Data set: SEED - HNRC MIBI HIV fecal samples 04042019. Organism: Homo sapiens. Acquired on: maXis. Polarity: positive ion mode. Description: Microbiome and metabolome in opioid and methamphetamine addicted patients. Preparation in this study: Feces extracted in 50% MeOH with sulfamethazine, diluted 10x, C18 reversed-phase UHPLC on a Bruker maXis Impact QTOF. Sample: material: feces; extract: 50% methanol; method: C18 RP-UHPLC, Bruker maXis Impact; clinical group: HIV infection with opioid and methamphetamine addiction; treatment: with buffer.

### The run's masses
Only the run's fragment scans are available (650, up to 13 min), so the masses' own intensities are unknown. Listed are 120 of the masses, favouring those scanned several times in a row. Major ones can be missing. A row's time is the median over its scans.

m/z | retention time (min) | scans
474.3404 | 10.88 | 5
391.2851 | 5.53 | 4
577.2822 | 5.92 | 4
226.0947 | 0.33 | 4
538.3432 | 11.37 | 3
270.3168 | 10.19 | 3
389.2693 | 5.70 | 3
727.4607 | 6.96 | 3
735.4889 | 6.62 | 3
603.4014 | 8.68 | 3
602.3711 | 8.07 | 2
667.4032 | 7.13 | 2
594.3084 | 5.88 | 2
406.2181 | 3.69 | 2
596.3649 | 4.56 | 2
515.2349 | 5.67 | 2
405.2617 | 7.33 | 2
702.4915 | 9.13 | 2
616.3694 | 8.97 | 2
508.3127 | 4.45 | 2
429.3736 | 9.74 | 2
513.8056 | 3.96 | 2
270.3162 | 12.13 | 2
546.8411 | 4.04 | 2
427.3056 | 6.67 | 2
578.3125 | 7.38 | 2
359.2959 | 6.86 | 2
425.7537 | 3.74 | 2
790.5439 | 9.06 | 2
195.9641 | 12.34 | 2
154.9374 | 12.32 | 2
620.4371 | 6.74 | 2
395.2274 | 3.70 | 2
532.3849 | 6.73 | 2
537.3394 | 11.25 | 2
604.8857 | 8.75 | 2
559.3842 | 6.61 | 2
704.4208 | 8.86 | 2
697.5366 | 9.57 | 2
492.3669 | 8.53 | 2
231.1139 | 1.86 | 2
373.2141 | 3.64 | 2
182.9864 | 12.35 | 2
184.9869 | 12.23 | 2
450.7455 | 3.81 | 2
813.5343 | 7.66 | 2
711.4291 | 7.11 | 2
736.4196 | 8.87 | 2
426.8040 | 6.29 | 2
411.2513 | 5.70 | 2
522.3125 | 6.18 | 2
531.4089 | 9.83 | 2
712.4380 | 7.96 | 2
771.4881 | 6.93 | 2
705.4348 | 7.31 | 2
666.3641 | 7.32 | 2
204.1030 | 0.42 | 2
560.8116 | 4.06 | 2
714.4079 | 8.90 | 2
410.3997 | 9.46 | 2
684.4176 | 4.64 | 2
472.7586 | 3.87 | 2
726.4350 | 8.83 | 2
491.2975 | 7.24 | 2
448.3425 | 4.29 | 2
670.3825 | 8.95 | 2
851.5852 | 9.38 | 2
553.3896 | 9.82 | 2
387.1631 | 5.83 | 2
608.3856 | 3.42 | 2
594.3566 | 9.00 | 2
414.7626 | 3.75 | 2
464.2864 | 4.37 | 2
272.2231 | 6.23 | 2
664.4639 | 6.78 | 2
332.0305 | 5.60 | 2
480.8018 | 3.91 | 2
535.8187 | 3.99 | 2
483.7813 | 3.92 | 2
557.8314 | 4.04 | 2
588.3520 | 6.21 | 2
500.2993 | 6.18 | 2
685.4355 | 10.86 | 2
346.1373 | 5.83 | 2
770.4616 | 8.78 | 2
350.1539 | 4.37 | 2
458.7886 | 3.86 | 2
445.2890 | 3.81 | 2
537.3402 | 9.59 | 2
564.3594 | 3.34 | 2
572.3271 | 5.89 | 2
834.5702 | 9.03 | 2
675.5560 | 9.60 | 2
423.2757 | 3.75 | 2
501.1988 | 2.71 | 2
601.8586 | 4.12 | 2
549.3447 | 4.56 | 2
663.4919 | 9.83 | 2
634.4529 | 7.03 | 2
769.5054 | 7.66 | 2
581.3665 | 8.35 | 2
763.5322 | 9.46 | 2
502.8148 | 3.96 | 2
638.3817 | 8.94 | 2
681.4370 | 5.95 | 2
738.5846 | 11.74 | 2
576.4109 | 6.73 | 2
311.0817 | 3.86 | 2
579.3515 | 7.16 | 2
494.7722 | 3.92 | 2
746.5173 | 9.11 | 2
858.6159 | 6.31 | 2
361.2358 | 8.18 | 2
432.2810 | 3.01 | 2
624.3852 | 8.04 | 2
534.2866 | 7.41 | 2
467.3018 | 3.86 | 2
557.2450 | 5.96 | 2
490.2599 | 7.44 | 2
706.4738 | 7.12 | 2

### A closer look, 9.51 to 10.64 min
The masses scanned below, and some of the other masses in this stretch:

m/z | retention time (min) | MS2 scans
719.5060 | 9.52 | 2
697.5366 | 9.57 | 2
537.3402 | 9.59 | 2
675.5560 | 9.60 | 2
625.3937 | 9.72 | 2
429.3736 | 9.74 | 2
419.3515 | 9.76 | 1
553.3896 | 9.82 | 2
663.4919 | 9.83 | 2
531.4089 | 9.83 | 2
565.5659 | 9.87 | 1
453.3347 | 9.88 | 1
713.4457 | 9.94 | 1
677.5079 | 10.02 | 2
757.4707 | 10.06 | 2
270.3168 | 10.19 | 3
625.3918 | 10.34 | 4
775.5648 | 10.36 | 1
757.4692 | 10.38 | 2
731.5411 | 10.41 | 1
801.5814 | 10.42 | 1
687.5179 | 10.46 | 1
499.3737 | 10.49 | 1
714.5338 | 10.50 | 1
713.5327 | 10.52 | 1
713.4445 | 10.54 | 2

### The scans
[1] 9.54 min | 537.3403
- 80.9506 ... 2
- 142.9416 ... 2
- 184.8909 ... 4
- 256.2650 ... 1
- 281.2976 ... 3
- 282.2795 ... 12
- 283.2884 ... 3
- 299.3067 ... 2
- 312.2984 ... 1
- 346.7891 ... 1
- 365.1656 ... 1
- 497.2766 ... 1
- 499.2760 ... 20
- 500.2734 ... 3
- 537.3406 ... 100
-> Best ion formula, uncertain: C28H50NaO8+. Another ion of the same compound would help confirm this.

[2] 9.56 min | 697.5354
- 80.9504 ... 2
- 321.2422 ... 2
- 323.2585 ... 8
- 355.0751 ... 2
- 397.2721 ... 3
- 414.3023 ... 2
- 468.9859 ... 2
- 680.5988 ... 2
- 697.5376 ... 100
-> Ion C42H74NaO6+, likely [M+Na]+ of C42H74O6; structure open. (p = 0.74). Class: Steroids and steroid derivatives. A better scan would help confirm this.
Chance of each structure for C42H74O6 [M+Na]+: CCCCCCC(O)CCCCCCCCCCC(=O)OC1CCC2(C)C(CCC3C2CC(O)C2(C)C(C(C)CCC(=O)O)CCC32)C1 (in silico) (0.10) | CCCCCCC(O)CCCCCCCCCCC(=O)OC1CCC2(C)C(C1)CC(O)C1C2CCC2(C)C(C(C)CCC(=O)O)CCC12 (in silico) (0.03) | none of these (0.87)
Annotated peaks: 397.2721 C24H38NaO3+ | 697.5376 C42H74NaO6+ (precursor)

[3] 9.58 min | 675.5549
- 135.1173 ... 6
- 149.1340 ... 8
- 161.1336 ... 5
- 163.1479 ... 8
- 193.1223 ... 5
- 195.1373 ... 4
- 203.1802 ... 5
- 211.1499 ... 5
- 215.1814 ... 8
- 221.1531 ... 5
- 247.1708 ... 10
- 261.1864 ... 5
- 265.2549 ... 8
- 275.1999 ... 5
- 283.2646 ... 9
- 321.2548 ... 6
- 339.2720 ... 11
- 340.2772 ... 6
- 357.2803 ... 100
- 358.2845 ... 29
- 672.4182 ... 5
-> Appears at about the same time as scan 2, and together they fit one molecule, C42H74O6, as [M+Na]+ there and [M+H]+ here. So this ion is probably C42H75O6+.
Chance of each structure for C42H74O6 [M+H]+: CCCCCCC(O)CCCCCCCCCCC(=O)OC1CCC2(C)C(CCC3C2CC(O)C2(C)C(C(C)CCC(=O)O)CCC32)C1 (in silico) (0.08) | CCCCCCC(O)CCCCCCCCCCC(=O)OC1CCC2(C)C(C1)CC(O)C1C2CCC2(C)C(C(C)CCC(=O)O)CCC12 (in silico) (0.06) | none of these (0.86)
Annotated peaks: 135.1173 C10H15+ | 149.1340 C11H17+ | 161.1336 C12H17+ | 163.1479 C12H19+ | 193.1223 C12H17O2+ | 203.1802 C15H23+ | 211.1499 C16H19+ | 215.1814 C16H23+ | 221.1531 C14H21O2+ | 247.1708 C16H23O2+ | 261.1864 C17H25O2+ | 265.2549 C18H33O+ | 275.1999 C18H27O2+ | 283.2646 C18H35O2+ | 339.2720 C24H35O+ | 357.2803 C24H37O2+

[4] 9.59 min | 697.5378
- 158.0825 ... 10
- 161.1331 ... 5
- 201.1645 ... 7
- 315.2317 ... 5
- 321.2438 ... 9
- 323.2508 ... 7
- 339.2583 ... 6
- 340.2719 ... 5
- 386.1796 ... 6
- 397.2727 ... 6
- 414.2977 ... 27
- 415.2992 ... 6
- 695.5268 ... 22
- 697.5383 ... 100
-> Ion C42H74NaO6+, likely [M+Na]+ of C42H74O6; structure open. (p = 0.75). Class: Steroids and steroid derivatives. A better scan would help confirm this.
Chance of each structure for C42H74O6 [M+Na]+: CCCCCCC(O)CCCCCCCCCCC(=O)OC1CCC2(C)C(CCC3C2CC(O)C2(C)C(C(C)CCC(=O)O)CCC32)C1 (in silico) (0.10) | CCCCCCC(O)CCCCCCCCCCC(=O)OC1CCC2(C)C(C1)CC(O)C1C2CCC2(C)C(C(C)CCC(=O)O)CCC12 (in silico) (0.03) | none of these (0.87)
Annotated peaks: 161.1331 C12H17+ | 339.2583 C20H35O4+ | 397.2727 C24H38NaO3+ | 697.5383 C42H74NaO6+ (precursor)

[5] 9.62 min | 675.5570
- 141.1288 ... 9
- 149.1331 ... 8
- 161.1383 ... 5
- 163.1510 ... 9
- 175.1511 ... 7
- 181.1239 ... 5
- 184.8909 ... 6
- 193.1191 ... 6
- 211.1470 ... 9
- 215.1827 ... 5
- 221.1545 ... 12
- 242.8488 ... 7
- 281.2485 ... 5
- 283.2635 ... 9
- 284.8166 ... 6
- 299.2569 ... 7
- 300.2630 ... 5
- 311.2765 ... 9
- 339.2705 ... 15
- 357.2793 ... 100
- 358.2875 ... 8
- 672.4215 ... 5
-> Comes out with scan 2, and together they fit one molecule, C42H74O6, as [M+Na]+ there and [M+H]+ here. So this ion is probably C42H75O6+.
Chance of each structure for C42H74O6 [M+H]+: CCCCCCC(O)CCCCCCCCCCC(=O)OC1CCC2(C)C(CCC3C2CC(O)C2(C)C(C(C)CCC(=O)O)CCC32)C1 (in silico) (0.08) | CCCCCCC(O)CCCCCCCCCCC(=O)OC1CCC2(C)C(C1)CC(O)C1C2CCC2(C)C(C(C)CCC(=O)O)CCC12 (in silico) (0.06) | none of these (0.86)
Annotated peaks: 141.1288 C9H17O+ | 149.1331 C11H17+ | 163.1510 C12H19+ | 175.1511 C13H19+ | 181.1239 C11H17O2+ | 215.1827 C16H23+ | 221.1545 C14H21O2+ | 281.2485 C18H33O2+ | 283.2635 C18H35O2+ | 311.2765 C23H35+ | 339.2705 C24H35O+ | 357.2793 C24H37O2+

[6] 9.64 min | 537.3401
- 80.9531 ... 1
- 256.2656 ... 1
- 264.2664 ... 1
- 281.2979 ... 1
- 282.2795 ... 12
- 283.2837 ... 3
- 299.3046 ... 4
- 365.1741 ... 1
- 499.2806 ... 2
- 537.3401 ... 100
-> Best ion formula, uncertain: C28H50NaO8+. Another ion of the same compound would help confirm this.

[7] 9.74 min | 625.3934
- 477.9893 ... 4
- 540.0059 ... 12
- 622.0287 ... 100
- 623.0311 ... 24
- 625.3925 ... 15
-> Best ion formula, uncertain: C32H58NaO10+. Another ion of the same compound would help confirm this. Much of the strong signal is not assigned to this ion.

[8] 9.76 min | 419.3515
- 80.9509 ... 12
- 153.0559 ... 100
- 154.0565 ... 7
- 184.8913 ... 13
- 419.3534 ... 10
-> Ion C27H47O3+, likely [M+H]+ of C27H46O3; structure open. A better scan would help confirm this. (p = 0.85).
Chance of each structure for C27H46O3 [M+H]+: CCCCCCCCCCCCCCCCCCCCC1=CC(=O)C=C(OC)C1=O (in silico) (0.07) | COc1c(O)cc(O)cc1CCC(C)CCCC(C)CCCC(C)CCC=C(C)C (0.03) | none of these (0.90)
Annotated peaks: 153.0559 C8H9O3+ | 419.3534 C27H47O3+ (precursor)

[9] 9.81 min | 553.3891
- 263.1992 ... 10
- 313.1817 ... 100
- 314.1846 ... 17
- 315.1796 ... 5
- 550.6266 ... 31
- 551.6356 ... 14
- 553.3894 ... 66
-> Best ion formula, uncertain: C30H58NaO5S+. (p = 0.71).
Chance of each structure for C30H58O5S [M+Na]+: Didodecyl 3,3'-sulphinylbispropionate, CCCCCCCCCCCCOC(=O)CC[S+]([O-])CCC(=O)OCCCCCCCCCCCC (0.37) | none of these (0.63)
Annotated peaks: 263.1992 C15H28NaO2+ | 313.1817 C15H30NaO3S+ | 553.3894 C30H58NaO5S+ (precursor)

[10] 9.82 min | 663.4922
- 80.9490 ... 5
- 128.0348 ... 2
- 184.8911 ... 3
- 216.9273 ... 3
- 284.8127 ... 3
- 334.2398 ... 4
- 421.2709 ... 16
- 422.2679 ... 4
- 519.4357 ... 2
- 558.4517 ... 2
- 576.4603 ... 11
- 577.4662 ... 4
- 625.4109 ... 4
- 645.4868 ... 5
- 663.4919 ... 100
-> [M+Na]+ of C36H68N2O7; a weak lead is Topostin D (D640), CCCCCCCCCCCCCC(CC(=O)NCC(=O)NC(CO)C(=O)O)OC(=O)CCCCCCCCCCCC(C)C or something close to it. (p = 0.52). Class: Carboxylic acids and derivatives.
Annotated peaks: 128.0348 C5H6NO3+ | 421.2709 C21H38N2NaO5+ | 576.4603 C33H63NNaO5+ (C3H5NO2 lost) | 645.4868 C36H66N2NaO6+ (H2O lost) | 663.4919 C36H68N2NaO7+ (precursor)

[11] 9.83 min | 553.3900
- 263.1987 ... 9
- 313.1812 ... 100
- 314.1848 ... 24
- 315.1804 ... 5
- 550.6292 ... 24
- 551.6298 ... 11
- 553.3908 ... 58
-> Best ion formula, uncertain: C30H58NaO5S+. (p = 0.71).
Chance of each structure for C30H58O5S [M+Na]+: Didodecyl 3,3'-sulphinylbispropionate, CCCCCCCCCCCCOC(=O)CC[S+]([O-])CCC(=O)OCCCCCCCCCCCC (0.37) | none of these (0.63)
Annotated peaks: 263.1987 C15H28NaO2+ | 313.1812 C15H30NaO3S+ | 553.3908 C30H58NaO5S+ (precursor)

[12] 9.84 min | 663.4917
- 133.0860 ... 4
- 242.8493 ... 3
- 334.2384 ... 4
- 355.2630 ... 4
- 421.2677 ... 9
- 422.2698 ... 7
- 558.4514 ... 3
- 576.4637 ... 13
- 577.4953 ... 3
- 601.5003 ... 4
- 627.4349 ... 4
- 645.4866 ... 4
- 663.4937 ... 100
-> [M+Na]+ of C36H68N2O7; a weak lead is Topostin D (D640), CCCCCCCCCCCCCC(CC(=O)NCC(=O)NC(CO)C(=O)O)OC(=O)CCCCCCCCCCCC(C)C or something close to it. (p = 0.52). Class: Carboxylic acids and derivatives. A better scan would help confirm this.
Annotated peaks: 421.2677 C21H38N2NaO5+ | 577.4953 C33H66N2NaO4+ (C3H2O3 lost) | 601.5003 C35H66N2NaO4+ (CH2O3 lost) | 645.4866 C36H66N2NaO6+ (H2O lost) | 663.4937 C36H68N2NaO7+ (precursor)

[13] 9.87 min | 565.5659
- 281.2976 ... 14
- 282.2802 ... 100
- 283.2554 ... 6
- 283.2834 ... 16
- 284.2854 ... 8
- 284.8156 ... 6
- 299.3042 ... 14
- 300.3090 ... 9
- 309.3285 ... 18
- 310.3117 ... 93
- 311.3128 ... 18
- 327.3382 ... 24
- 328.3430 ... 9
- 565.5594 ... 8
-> [M+H]+ of C36H72N2O2; probably N-[2-(hexadecanoylamino)ethyl]octadecanamide, CCCCCCCCCCCCCCCCCC(=O)NCCNC(=O)CCCCCCCCCCCCCCC or a near isomer. (p = 0.73).
Annotated peaks: 281.2976 C18H37N2+ | 282.2802 C18H36NO+ | 309.3285 C20H41N2+ | 310.3117 C20H40NO+ | 327.3382 C20H43N2O+

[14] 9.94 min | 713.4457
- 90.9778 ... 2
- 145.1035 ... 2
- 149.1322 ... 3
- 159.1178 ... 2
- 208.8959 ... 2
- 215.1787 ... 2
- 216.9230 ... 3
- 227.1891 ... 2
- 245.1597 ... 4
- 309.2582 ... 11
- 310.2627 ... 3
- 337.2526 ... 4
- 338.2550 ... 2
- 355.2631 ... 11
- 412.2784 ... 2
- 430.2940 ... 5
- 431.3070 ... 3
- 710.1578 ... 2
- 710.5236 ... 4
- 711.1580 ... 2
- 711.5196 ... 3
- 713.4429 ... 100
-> Ion C36H66NaO12+, likely [M+Na]+ of C36H66O12; structure open. Another ion of the same compound would help confirm this. (p = 0.77).
Annotated peaks: 145.1035 C11H13+ | 159.1178 C12H15+ | 431.3070 C23H43O7+ | 713.4429 C36H66NaO12+ (precursor)

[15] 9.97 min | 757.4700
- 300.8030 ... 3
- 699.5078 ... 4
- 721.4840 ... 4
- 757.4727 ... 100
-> Ion formula C38H70NaO13+; adduct and structure open. Another ion of the same compound would help confirm this.

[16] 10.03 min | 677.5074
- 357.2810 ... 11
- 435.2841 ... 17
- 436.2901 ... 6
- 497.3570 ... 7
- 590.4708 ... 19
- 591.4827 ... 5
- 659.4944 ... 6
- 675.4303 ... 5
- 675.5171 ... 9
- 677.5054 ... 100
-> Ion C37H70N2NaO7+, likely [M+Na]+ of C37H70N2O7; structure open. (p = 0.93). Class: Carboxylic acids and derivatives. A better scan would help confirm this.
Chance of each structure for C37H70N2O7 [M+Na]+: CC(C)CCCCCCCCCCCC(=O)OC(CCCCCCCCCCCC(C)C)CC(=O)NCC(=O)NC(CO)C(=O)O (0.43) | NAGlySer 15:0/17:0, CCCCCCCCCCCCCCC(=O)OC(CCCCCCCC)CCCCCCCC(=O)NCC(=O)NC(CO)C(=O)O (0.06) | CCCC(C)CCCCCCCCCC(CC(=O)NCC(=O)NC(CO)C(=O)O)OC(=O)CCCCCCCCCCCC(C)C (0.04) | none of these (0.47)
Annotated peaks: 435.2841 C22H40N2NaO5+ | 591.4827 C35H63N2O5+ | 677.5054 C37H70N2NaO7+ (precursor)

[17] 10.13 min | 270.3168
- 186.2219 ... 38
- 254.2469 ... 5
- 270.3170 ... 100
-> Ion formula C18H40N+; adduct and structure open. (p = 1.00). Class: Organonitrogen compounds.
Annotated peaks: 186.2219 C12H28N+ (C6H12 lost) | 270.3170 C18H40N+ (precursor)

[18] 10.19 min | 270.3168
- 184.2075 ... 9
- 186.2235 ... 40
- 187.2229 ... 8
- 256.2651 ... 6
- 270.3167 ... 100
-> Ion formula C18H40N+; adduct and structure open. (p = 1.00).
Annotated peaks: 184.2075 C12H26N+ (C6H14 lost) | 186.2235 C12H28N+ (C6H12 lost) | 270.3167 C18H40N+ (precursor)

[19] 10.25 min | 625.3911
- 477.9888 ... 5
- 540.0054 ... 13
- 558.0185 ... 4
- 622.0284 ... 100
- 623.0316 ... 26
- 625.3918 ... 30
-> Best ion formula, uncertain: C32H58NaO10+. Another ion of the same compound would help confirm this. Much of the strong signal is not assigned to this ion.

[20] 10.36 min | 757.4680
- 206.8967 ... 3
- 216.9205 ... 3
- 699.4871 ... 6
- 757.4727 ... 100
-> Best ion formula, uncertain: C38H70NaO13+. Another ion of the same compound would help confirm this.

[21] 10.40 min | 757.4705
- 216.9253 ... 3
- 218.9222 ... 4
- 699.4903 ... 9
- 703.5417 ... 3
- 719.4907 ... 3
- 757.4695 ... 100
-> Ion formula C38H70NaO13+; adduct and structure open. Another ion of the same compound would help confirm this.

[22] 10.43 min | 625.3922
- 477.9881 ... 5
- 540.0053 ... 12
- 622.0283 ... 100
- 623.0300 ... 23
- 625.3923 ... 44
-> Ion formula C32H58NaO10+; adduct and structure open. Another ion of the same compound would help confirm this. Much of the strong signal is not assigned to this ion.

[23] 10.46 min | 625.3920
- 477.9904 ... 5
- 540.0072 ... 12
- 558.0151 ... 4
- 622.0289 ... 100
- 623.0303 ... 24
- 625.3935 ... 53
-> Ion formula C32H58NaO10+; adduct and structure open. Another ion of the same compound would help confirm this. Much of the strong signal is not assigned to this ion.

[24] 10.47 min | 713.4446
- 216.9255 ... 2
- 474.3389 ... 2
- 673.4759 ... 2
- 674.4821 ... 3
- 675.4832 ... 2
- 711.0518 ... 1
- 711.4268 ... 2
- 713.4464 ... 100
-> Best ion formula, uncertain: C36H66NaO12+. Another ion of the same compound would help confirm this.

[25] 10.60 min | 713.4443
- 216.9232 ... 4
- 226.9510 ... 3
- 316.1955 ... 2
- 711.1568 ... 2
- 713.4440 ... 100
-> Ion formula C36H66NaO12+; adduct and structure open. Another ion of the same compound would help confirm this.

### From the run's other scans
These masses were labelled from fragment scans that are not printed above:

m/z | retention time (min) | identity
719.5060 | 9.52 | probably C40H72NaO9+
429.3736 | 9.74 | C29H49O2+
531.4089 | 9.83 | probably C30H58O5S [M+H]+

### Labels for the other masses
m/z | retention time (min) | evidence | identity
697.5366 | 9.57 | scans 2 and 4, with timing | probably [M+Na]+ of the molecule that gives 675.5560 (C42H74O6)
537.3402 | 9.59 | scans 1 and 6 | tentatively C28H50NaO8+
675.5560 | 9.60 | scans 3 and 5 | probably C42H74O6 [M+H]+
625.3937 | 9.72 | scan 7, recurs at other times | tentatively C32H58NaO10+ (the spectrum may be mixed) (perhaps background, or a peak's tail)
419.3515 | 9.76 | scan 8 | probably C27H46O3 [M+H]+
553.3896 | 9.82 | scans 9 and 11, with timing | probably [M+Na]+ of the molecule that gives 531.4089 (C30H58O5S)
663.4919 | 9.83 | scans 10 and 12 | tentatively Topostin D (D640) or an isomer, C36H68N2O7 [M+Na]+
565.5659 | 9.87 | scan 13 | likely N-[2-(hexadecanoylamino)ethyl]octadecanamide or an isomer, C36H72N2O2 [M+H]+, usually a lab contaminant
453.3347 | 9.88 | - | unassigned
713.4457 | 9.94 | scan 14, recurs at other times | probably C36H66O12 [M+Na]+ (perhaps background, or a peak's tail)
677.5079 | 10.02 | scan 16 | probably C37H70N2O7 [M+Na]+
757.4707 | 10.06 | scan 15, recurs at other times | probably C38H70NaO13+ (perhaps background, or a peak's tail)
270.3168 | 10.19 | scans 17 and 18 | C18H40N+
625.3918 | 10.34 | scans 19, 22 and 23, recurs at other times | tentatively C32H58NaO10+ (the spectrum may be mixed) (perhaps background, or a peak's tail)
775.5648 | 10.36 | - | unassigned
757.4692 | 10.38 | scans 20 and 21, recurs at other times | tentatively C38H70NaO13+ (perhaps background, or a peak's tail)
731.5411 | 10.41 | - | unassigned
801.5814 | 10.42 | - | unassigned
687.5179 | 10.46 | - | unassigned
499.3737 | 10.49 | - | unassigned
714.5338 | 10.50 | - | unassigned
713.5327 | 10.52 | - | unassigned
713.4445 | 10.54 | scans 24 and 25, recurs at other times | tentatively C36H66NaO12+ (perhaps background, or a peak's tail)

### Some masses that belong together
- At 9.60 min, 2 masses probably come from one molecule, C42H74O6: 675.5560 [M+H]+ and 697.5366 [M+Na]+.
- At 9.83 min, 2 masses probably come from one molecule, C30H58O5S: 531.4089 [M+H]+ and 553.3896 [M+Na]+.